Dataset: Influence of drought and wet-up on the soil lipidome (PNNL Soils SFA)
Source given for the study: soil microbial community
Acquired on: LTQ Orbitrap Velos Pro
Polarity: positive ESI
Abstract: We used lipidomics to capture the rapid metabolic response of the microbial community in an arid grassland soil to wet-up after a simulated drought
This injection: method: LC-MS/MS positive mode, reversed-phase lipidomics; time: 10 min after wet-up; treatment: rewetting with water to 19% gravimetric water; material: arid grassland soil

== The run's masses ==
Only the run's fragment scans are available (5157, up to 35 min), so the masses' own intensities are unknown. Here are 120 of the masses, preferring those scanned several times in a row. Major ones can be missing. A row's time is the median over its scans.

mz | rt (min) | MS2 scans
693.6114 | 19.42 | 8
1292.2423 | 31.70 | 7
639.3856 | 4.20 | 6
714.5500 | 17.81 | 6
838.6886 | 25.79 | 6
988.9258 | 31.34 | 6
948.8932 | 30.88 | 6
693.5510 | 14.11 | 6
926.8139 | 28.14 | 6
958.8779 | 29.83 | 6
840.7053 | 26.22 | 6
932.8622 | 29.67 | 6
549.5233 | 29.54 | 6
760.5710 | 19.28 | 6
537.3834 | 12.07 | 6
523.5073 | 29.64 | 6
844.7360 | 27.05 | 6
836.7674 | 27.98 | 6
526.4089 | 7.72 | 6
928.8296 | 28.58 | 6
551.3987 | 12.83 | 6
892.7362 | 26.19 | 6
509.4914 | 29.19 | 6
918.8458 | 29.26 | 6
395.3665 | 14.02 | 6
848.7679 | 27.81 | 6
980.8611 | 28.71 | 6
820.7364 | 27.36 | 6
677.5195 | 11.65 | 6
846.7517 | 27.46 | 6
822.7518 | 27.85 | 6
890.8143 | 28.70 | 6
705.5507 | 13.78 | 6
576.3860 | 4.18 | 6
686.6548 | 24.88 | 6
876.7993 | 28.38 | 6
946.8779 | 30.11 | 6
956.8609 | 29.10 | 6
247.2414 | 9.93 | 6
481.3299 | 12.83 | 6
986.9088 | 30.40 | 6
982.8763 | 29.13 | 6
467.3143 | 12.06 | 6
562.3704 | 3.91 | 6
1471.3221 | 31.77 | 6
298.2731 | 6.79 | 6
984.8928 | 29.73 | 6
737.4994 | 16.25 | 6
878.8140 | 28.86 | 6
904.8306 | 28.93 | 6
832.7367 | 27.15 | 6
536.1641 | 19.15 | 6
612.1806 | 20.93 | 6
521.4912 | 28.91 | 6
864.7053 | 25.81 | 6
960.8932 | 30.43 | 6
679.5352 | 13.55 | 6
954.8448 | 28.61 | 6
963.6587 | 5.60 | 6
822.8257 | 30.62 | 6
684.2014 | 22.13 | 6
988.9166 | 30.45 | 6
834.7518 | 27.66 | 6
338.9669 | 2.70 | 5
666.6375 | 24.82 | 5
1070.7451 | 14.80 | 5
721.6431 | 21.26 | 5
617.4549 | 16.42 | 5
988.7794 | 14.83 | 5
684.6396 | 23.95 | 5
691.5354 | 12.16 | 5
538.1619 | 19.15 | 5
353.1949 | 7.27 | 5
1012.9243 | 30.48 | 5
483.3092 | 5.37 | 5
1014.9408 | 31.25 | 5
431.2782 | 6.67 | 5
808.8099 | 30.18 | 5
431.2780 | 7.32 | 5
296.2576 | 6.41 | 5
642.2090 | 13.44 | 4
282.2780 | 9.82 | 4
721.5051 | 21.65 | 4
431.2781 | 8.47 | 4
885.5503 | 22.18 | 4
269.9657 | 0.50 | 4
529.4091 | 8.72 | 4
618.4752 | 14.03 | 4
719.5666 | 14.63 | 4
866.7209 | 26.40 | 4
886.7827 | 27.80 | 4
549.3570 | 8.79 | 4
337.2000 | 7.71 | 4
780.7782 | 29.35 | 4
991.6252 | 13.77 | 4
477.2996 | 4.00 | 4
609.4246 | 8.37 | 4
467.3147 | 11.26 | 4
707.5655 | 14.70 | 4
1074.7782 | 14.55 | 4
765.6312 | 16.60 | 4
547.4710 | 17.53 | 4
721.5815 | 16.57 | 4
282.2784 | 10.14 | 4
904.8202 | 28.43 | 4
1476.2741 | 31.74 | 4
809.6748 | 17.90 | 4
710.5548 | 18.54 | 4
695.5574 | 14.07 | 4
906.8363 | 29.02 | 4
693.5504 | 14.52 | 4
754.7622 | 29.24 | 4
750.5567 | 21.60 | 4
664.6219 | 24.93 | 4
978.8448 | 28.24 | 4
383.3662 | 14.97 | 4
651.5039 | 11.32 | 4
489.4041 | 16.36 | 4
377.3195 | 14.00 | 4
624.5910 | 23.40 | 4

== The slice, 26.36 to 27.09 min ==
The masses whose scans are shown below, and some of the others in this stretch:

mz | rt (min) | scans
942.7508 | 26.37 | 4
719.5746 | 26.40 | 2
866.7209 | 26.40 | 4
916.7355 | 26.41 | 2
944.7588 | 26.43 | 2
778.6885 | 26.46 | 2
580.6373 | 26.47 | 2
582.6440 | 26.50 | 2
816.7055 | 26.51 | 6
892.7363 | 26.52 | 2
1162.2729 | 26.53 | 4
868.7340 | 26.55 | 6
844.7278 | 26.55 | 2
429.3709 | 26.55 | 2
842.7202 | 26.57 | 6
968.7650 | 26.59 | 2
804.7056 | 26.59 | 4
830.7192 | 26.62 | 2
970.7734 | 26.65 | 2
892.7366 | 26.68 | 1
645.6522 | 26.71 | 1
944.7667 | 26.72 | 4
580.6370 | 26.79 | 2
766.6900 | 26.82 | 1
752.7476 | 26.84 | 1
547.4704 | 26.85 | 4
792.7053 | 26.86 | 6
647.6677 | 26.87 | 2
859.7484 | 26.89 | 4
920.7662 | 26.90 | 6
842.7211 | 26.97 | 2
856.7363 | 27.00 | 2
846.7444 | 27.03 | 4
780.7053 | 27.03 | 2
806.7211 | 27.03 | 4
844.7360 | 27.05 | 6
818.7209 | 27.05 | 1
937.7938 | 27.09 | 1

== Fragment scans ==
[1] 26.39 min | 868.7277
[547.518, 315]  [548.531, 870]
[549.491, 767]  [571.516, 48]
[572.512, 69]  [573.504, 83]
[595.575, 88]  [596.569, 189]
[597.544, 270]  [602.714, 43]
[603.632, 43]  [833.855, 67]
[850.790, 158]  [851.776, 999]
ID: Best ion formula, uncertain: C55H96NO6+. The selected precursor is its M+2 isotope peak. Confidence 0.85.

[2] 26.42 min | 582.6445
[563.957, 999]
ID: Reads as inorganic or metal-containing ion. This scan alone may not settle the call. Confidence 0.78.

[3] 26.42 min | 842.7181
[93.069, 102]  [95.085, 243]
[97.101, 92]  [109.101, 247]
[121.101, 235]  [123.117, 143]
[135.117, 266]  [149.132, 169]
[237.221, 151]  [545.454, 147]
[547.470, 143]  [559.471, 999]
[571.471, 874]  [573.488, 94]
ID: triacylglycerol; TG 50:5; C53H92O6; [M+NH4]+.
Assigned peaks: 93.069 = C7H9+; 95.085 = C7H11+; 97.101 = C7H13+; 109.101 = C8H13+; 121.101 = C9H13+; 123.117 = C9H15+; 135.117 = C10H15+; 149.132 = C11H17+; 237.221 = C16H29O+; 545.454 = C35H61O4+; 547.470 = C35H63O4+; 559.471 = C36H63O4+; 571.471 = C37H63O4+; 573.488 = C37H65O4+

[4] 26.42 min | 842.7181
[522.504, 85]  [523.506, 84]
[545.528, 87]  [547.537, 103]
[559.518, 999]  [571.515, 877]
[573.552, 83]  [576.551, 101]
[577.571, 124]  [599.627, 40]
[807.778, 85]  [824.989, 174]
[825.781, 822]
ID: Best ion formula, uncertain: C53H96NO6+. This scan alone may not settle the call. Confidence 0.88.
Assigned peaks: 522.504 = C37H64N+; 523.506 = C34H67O3+; 545.528 = C37H69O2+; 576.551 = C41H70N+; 577.571 = C42H73+

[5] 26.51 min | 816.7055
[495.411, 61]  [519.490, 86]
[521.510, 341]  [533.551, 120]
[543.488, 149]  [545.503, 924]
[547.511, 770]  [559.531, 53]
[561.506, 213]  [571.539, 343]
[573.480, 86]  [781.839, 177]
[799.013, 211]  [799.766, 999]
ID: Best ion formula, uncertain: C51H94NO6+.

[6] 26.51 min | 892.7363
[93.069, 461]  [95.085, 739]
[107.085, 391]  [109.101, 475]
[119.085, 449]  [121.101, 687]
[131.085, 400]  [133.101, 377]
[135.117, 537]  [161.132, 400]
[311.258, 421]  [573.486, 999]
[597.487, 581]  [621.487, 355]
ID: triacylglycerol; TG 54:8; C57H94O6; [M+NH4]+.
Assigned peaks: 93.069 = C7H9+; 95.085 = C7H11+; 107.085 = C8H11+; 109.101 = C8H13+; 119.085 = C9H11+; 121.101 = C9H13+; 131.085 = C10H11+; 133.101 = C10H13+; 135.117 = C10H15+; 161.132 = C12H17+; 311.258 = C19H35O3+; 573.486 = C37H65O4+; 597.487 = C39H65O4+; 621.487 = C41H65O4+

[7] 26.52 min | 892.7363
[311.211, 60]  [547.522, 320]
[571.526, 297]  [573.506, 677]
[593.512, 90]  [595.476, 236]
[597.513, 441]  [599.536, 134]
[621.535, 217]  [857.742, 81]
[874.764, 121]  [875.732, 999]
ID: Best ion formula, uncertain: C57H98NO6+. Confidence 0.83.
Assigned peaks: 547.522 = C40H67+; 571.526 = C35H71O5+; 573.506 = C34H69O6+; 593.512 = C37H69O5+; 597.513 = C39H67NO3+•; 599.536 = C40H71O3+; 875.732 = C57H97NO5+•

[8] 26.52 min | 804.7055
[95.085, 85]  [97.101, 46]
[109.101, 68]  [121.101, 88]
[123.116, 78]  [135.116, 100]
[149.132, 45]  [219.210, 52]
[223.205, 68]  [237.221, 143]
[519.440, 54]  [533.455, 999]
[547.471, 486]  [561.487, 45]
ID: triacylglycerol; TG 47:3; C50H90O6; [M+NH4]+. Only the total of carbons and double bonds is known.
Assigned peaks: 95.085 = C7H11+; 97.101 = C7H13+; 109.101 = C8H13+; 121.101 = C9H13+; 123.116 = C9H15+; 135.116 = C10H15+; 149.132 = C11H17+; 219.210 = C16H27+; 223.205 = C15H27O+; 237.221 = C16H29O+; 519.440 = C33H59O4+; 533.455 = C34H61O4+; 547.471 = C35H63O4+; 561.487 = C36H65O4+

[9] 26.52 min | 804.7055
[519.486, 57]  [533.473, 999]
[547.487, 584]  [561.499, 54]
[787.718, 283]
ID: Composition C50H94NO6+; not identified further. This scan alone may not settle the call.

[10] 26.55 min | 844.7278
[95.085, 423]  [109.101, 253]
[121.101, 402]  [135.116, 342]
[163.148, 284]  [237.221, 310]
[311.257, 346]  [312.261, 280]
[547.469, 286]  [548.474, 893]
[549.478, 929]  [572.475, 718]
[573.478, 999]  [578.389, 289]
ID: Best ion formula, uncertain: C53H96NO6+. The selected precursor is its M+2 isotope peak.

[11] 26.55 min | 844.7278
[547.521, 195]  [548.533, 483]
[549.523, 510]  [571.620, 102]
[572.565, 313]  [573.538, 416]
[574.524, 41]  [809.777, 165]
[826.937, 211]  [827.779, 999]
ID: Best ion formula, uncertain: C53H96NO6+. The selected precursor is its M+2 isotope peak.

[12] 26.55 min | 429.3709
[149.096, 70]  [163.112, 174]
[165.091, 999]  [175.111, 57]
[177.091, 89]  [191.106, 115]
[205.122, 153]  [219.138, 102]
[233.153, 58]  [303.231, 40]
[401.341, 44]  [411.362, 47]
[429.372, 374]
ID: Composition C29H49O2+; not identified further. Confidence 0.99. Class: Prenol lipids.
Assigned peaks: 149.096 = C10H13O+; 163.112 = C11H15O+; 165.091 = C10H13O2+; 175.111 = C12H15O+; 177.091 = C11H13O2+; 191.106 = C12H15O2+; 205.122 = C13H17O2+; 219.138 = C14H19O2+; 233.153 = C15H21O2+; 303.231 = C20H31O2+; 401.341 = C27H45O2+ (C2H4 lost); 411.362 = C29H47O+ (H2O lost); 429.372 = C29H49O2+ (precursor)

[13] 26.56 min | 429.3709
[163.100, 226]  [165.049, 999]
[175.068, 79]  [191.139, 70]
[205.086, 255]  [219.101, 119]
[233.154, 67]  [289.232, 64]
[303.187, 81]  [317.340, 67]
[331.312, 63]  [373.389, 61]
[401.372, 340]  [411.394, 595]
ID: Composition C29H49O2+; not identified further. This scan alone may not settle the call. Much of the strong signal is not assigned to this ion.

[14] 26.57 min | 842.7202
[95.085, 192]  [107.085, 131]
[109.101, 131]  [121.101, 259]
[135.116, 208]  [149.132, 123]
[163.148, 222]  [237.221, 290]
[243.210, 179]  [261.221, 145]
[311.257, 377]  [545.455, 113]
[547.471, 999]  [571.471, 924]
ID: triacylglycerol; TG 50:5; C53H92O6; [M+NH4]+. Only the total of carbons and double bonds is known.
Assigned peaks: 95.085 = C7H11+; 107.085 = C8H11+; 109.101 = C8H13+; 121.101 = C9H13+; 135.116 = C10H15+; 149.132 = C11H17+; 163.148 = C12H19+; 237.221 = C16H29O+; 243.210 = C18H27+; 261.221 = C18H29O+; 311.257 = C19H35O3+; 545.455 = C35H61O4+; 547.471 = C35H63O4+; 571.471 = C37H63O4+

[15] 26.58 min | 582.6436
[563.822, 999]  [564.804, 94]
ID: Reads as inorganic or metal-containing ion. This scan alone may not settle the call. Confidence 0.78.

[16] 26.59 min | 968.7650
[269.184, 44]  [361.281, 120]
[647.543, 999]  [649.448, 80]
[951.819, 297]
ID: Best ion formula, uncertain: C63H102NO6+. This scan alone may not settle the call. Confidence 0.77.

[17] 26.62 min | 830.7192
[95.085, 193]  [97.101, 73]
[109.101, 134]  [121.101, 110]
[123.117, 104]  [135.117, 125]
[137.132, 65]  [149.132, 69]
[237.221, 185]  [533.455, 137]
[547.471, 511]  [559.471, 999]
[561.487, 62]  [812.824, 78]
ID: triacylglycerol; TG 49:4; C52H92O6; [M+NH4]+. Only the total of carbons and double bonds is known.
Assigned peaks: 95.085 = C7H11+; 97.101 = C7H13+; 109.101 = C8H13+; 121.101 = C9H13+; 123.117 = C9H15+; 135.117 = C10H15+; 137.132 = C10H17+; 149.132 = C11H17+; 237.221 = C16H29O+; 533.455 = C34H61O4+; 547.471 = C35H63O4+; 559.471 = C36H63O4+; 561.487 = C36H65O4+

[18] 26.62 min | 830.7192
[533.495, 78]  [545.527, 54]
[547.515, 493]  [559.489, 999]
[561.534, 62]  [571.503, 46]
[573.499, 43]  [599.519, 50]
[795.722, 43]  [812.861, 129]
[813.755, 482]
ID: Best ion formula, uncertain: C52H96NO6+.

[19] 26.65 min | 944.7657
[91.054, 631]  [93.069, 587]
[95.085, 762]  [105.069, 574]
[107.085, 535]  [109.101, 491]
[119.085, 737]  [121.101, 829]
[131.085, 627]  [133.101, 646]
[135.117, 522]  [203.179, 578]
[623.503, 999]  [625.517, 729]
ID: triacylglycerol; TG 58:10; C61H98O6; [M+NH4]+.
Assigned peaks: 91.054 = C7H7+; 93.069 = C7H9+; 95.085 = C7H11+; 105.069 = C8H9+; 107.085 = C8H11+; 109.101 = C8H13+; 119.085 = C9H11+; 121.101 = C9H13+; 131.085 = C10H11+; 133.101 = C10H13+; 135.117 = C10H15+; 203.179 = C15H23+; 623.503 = C41H67O4+; 625.517 = C41H69O4+

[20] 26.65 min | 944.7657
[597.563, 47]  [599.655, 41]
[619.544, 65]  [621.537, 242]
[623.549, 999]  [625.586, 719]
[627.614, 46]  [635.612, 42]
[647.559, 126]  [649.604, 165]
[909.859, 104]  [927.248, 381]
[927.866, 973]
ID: Best ion formula, uncertain: C61H102NO6+. Much of the strong signal is not assigned to this ion.

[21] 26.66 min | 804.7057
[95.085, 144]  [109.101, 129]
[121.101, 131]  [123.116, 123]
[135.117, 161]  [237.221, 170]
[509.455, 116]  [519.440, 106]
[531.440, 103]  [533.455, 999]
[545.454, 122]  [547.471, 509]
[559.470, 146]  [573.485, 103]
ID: Level 3: TG 47:3 | C50H90O6 | [M+NH4]+. Sum composition; the individual chains are not resolved.
Assigned peaks: 95.085 = C7H11+; 109.101 = C8H13+; 121.101 = C9H13+; 123.116 = C9H15+; 135.117 = C10H15+; 237.221 = C16H29O+; 509.455 = C32H61O4+; 519.440 = C33H59O4+; 531.440 = C34H59O4+; 533.455 = C34H61O4+; 545.454 = C35H61O4+; 547.471 = C35H63O4+; 559.470 = C36H63O4+; 573.485 = C37H65O4+

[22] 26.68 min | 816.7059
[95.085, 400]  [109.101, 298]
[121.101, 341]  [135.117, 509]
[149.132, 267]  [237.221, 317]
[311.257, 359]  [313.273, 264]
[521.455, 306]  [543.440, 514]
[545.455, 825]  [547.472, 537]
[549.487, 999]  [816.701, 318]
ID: [M+NH4]+ of TG 48:4, C51H90O6 (rule-based lipid annotation).
Assigned peaks: 95.085 = C7H11+; 109.101 = C8H13+; 121.101 = C9H13+; 135.117 = C10H15+; 149.132 = C11H17+; 237.221 = C16H29O+; 311.257 = C19H35O3+; 313.273 = C19H37O3+; 521.455 = C33H61O4+; 543.440 = C35H59O4+; 545.455 = C35H61O4+; 547.472 = C35H63O4+; 549.487 = C35H65O4+; 816.701 = C51H94NO6+ (precursor)

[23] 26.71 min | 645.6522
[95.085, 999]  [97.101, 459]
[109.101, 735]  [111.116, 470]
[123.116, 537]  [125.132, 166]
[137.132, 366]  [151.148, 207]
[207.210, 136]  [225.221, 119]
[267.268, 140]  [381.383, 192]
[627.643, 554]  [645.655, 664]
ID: Composition C44H85O2+; not identified further. Confidence 0.99.
Assigned peaks: 95.085 = C7H11+; 97.101 = C7H13+; 109.101 = C8H13+; 111.116 = C8H15+; 123.116 = C9H15+; 125.132 = C9H17+; 137.132 = C10H17+; 151.148 = C11H19+; 207.210 = C15H27+; 225.221 = C15H29O+; 267.268 = C18H35O+; 627.643 = C44H83O+ (H2O lost); 645.655 = C44H85O2+ (precursor)

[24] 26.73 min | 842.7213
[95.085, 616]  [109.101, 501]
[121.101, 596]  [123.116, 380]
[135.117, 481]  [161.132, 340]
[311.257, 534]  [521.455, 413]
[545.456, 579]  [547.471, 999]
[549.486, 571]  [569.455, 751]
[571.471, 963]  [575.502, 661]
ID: Level 3: TG 50:5 | C53H92O6 | [M+NH4]+. Sum composition; the individual chains are not resolved.
Assigned peaks: 95.085 = C7H11+; 109.101 = C8H13+; 121.101 = C9H13+; 123.116 = C9H15+; 135.117 = C10H15+; 161.132 = C12H17+; 311.257 = C19H35O3+; 521.455 = C33H61O4+; 545.456 = C35H61O4+; 547.471 = C35H63O4+; 549.486 = C35H65O4+; 569.455 = C37H61O4+; 571.471 = C37H63O4+; 575.502 = C37H67O4+

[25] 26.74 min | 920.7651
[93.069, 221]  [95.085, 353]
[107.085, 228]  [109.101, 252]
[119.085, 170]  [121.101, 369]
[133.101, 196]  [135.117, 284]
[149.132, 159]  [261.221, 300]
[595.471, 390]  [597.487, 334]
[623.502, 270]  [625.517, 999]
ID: Level 3: TG 56:8 | C59H98O6 | [M+NH4]+.
Assigned peaks: 93.069 = C7H9+; 95.085 = C7H11+; 107.085 = C8H11+; 109.101 = C8H13+; 119.085 = C9H11+; 121.101 = C9H13+; 133.101 = C10H13+; 135.117 = C10H15+; 149.132 = C11H17+; 261.221 = C18H29O+; 595.471 = C39H63O4+; 597.487 = C39H65O4+; 623.502 = C41H67O4+; 625.517 = C41H69O4+

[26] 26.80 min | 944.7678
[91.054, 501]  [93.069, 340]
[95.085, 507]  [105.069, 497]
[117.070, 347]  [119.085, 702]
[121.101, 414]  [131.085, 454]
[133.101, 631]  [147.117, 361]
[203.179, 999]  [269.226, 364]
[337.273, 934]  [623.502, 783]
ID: triacylglycerol; TG 58:10; C61H98O6; [M+NH4]+. Only the total of carbons and double bonds is known.
Assigned peaks: 91.054 = C7H7+; 93.069 = C7H9+; 95.085 = C7H11+; 105.069 = C8H9+; 117.070 = C9H9+; 119.085 = C9H11+; 121.101 = C9H13+; 131.085 = C10H11+; 133.101 = C10H13+; 147.117 = C11H15+; 203.179 = C15H23+; 269.226 = C20H29+; 337.273 = C21H37O3+; 623.502 = C41H67O4+

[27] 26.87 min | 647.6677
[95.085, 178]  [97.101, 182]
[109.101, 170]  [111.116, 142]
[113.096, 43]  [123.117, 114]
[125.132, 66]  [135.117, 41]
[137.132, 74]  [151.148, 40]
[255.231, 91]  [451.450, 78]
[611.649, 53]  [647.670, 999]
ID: Composition C44H87O2+; not identified further. Confidence 0.92.
Assigned peaks: 95.085 = C7H11+; 97.101 = C7H13+; 109.101 = C8H13+; 111.116 = C8H15+; 113.096 = C7H13O+; 123.117 = C9H15+; 125.132 = C9H17+; 135.117 = C10H15+; 137.132 = C10H17+; 151.148 = C11H19+; 255.231 = C16H31O2+; 451.450 = C30H59O2+; 611.649 = C44H83+ (2 H2O lost); 647.670 = C44H87O2+ (precursor)

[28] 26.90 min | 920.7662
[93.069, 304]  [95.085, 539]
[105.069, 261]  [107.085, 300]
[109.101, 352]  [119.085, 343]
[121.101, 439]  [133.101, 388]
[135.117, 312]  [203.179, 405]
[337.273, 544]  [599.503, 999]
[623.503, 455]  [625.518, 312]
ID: Level 3: TG 56:8 | C59H98O6 | [M+NH4]+. Sum composition; the individual chains are not resolved.
Assigned peaks: 93.069 = C7H9+; 95.085 = C7H11+; 105.069 = C8H9+; 107.085 = C8H11+; 109.101 = C8H13+; 119.085 = C9H11+; 121.101 = C9H13+; 133.101 = C10H13+; 135.117 = C10H15+; 203.179 = C15H23+; 337.273 = C21H37O3+; 599.503 = C39H67O4+; 623.503 = C41H67O4+; 625.518 = C41H69O4+

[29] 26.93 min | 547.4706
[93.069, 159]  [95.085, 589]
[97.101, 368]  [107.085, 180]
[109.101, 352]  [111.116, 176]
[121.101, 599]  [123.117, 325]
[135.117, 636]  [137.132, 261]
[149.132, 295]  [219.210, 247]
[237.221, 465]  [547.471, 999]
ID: Composition C35H63O4+; not identified further. Confidence 0.97. Class: Glycerolipids.
Assigned peaks: 93.069 = C7H9+; 95.085 = C7H11+; 97.101 = C7H13+; 107.085 = C8H11+; 109.101 = C8H13+; 111.116 = C8H15+; 121.101 = C9H13+; 123.117 = C9H15+; 135.117 = C10H15+; 137.132 = C10H17+; 149.132 = C11H17+; 219.210 = C16H27+; 237.221 = C16H29O+; 547.471 = C35H63O4+ (precursor)

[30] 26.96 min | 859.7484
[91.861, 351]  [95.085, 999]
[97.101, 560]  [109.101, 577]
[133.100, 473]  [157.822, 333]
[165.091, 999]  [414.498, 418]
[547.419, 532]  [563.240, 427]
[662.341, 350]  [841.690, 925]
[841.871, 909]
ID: Composition C53H99N2O6+; not identified further. Another ion of the same compound would help confirm this. Confidence 0.92.
Assigned peaks: 95.085 = C7H11+; 97.101 = C7H13+; 109.101 = C8H13+; 133.100 = C10H13+; 165.091 = C10H13O2+; 547.419 = C33H57NO5+•

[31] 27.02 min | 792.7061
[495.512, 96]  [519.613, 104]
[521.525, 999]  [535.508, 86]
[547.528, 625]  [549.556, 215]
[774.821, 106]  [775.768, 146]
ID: Best ion formula, uncertain: C49H94NO6+.

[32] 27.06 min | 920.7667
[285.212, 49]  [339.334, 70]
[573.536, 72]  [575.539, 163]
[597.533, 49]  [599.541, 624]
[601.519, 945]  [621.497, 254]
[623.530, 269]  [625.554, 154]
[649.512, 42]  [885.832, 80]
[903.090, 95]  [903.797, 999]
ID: Best ion formula, uncertain: C59H102NO6+. Confidence 0.89. Class: Glycerolipids.
Assigned peaks: 573.536 = C42H69+; 575.539 = C38H71O3+; 601.519 = C39H69O4+; 621.497 = C37H67NO6+•; 625.554 = C42H73O3+

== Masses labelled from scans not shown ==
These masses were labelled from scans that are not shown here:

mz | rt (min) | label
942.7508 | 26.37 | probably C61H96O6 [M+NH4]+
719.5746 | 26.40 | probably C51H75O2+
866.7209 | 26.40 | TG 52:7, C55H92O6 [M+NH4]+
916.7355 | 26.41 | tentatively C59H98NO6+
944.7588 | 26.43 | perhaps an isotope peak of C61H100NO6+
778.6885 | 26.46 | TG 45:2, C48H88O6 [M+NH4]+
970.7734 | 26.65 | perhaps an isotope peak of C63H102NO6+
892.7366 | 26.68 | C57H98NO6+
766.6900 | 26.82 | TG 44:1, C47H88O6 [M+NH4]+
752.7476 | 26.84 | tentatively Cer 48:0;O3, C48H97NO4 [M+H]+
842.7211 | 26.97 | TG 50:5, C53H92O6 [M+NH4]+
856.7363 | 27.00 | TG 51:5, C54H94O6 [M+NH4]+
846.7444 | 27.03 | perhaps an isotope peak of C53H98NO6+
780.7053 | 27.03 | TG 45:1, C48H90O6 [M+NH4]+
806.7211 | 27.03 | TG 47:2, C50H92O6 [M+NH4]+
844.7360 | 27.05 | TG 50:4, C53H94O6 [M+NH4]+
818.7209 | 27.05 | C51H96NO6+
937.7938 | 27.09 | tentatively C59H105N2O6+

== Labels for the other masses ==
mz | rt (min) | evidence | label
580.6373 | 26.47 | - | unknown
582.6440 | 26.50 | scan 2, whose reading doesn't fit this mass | unknown
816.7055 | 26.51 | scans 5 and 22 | TG 48:4, C51H90O6 [M+NH4]+
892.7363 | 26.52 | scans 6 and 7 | TG 54:8, C57H94O6 [M+NH4]+
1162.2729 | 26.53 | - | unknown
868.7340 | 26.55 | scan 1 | perhaps an isotope peak of C55H96NO6+
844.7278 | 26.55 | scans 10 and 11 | perhaps an isotope peak of C53H96NO6+
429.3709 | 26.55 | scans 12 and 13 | C29H49O2+
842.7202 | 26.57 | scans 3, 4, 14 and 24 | TG 50:5, C53H92O6 [M+NH4]+
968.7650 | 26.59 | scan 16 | tentatively C63H102NO6+
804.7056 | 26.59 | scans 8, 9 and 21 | TG 47:3, C50H90O6 [M+NH4]+
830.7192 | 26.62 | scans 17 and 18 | TG 49:4, C52H92O6 [M+NH4]+
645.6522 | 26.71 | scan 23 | C44H85O2+
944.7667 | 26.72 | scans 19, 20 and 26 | TG 58:10, C61H98O6 [M+NH4]+
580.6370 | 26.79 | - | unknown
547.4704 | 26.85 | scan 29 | C35H63O4+
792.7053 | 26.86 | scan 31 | tentatively C49H94NO6+
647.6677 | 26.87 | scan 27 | C44H87O2+
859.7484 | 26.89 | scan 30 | probably C53H99N2O6+
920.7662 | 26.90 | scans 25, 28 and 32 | TG 56:8, C59H98O6 [M+NH4]+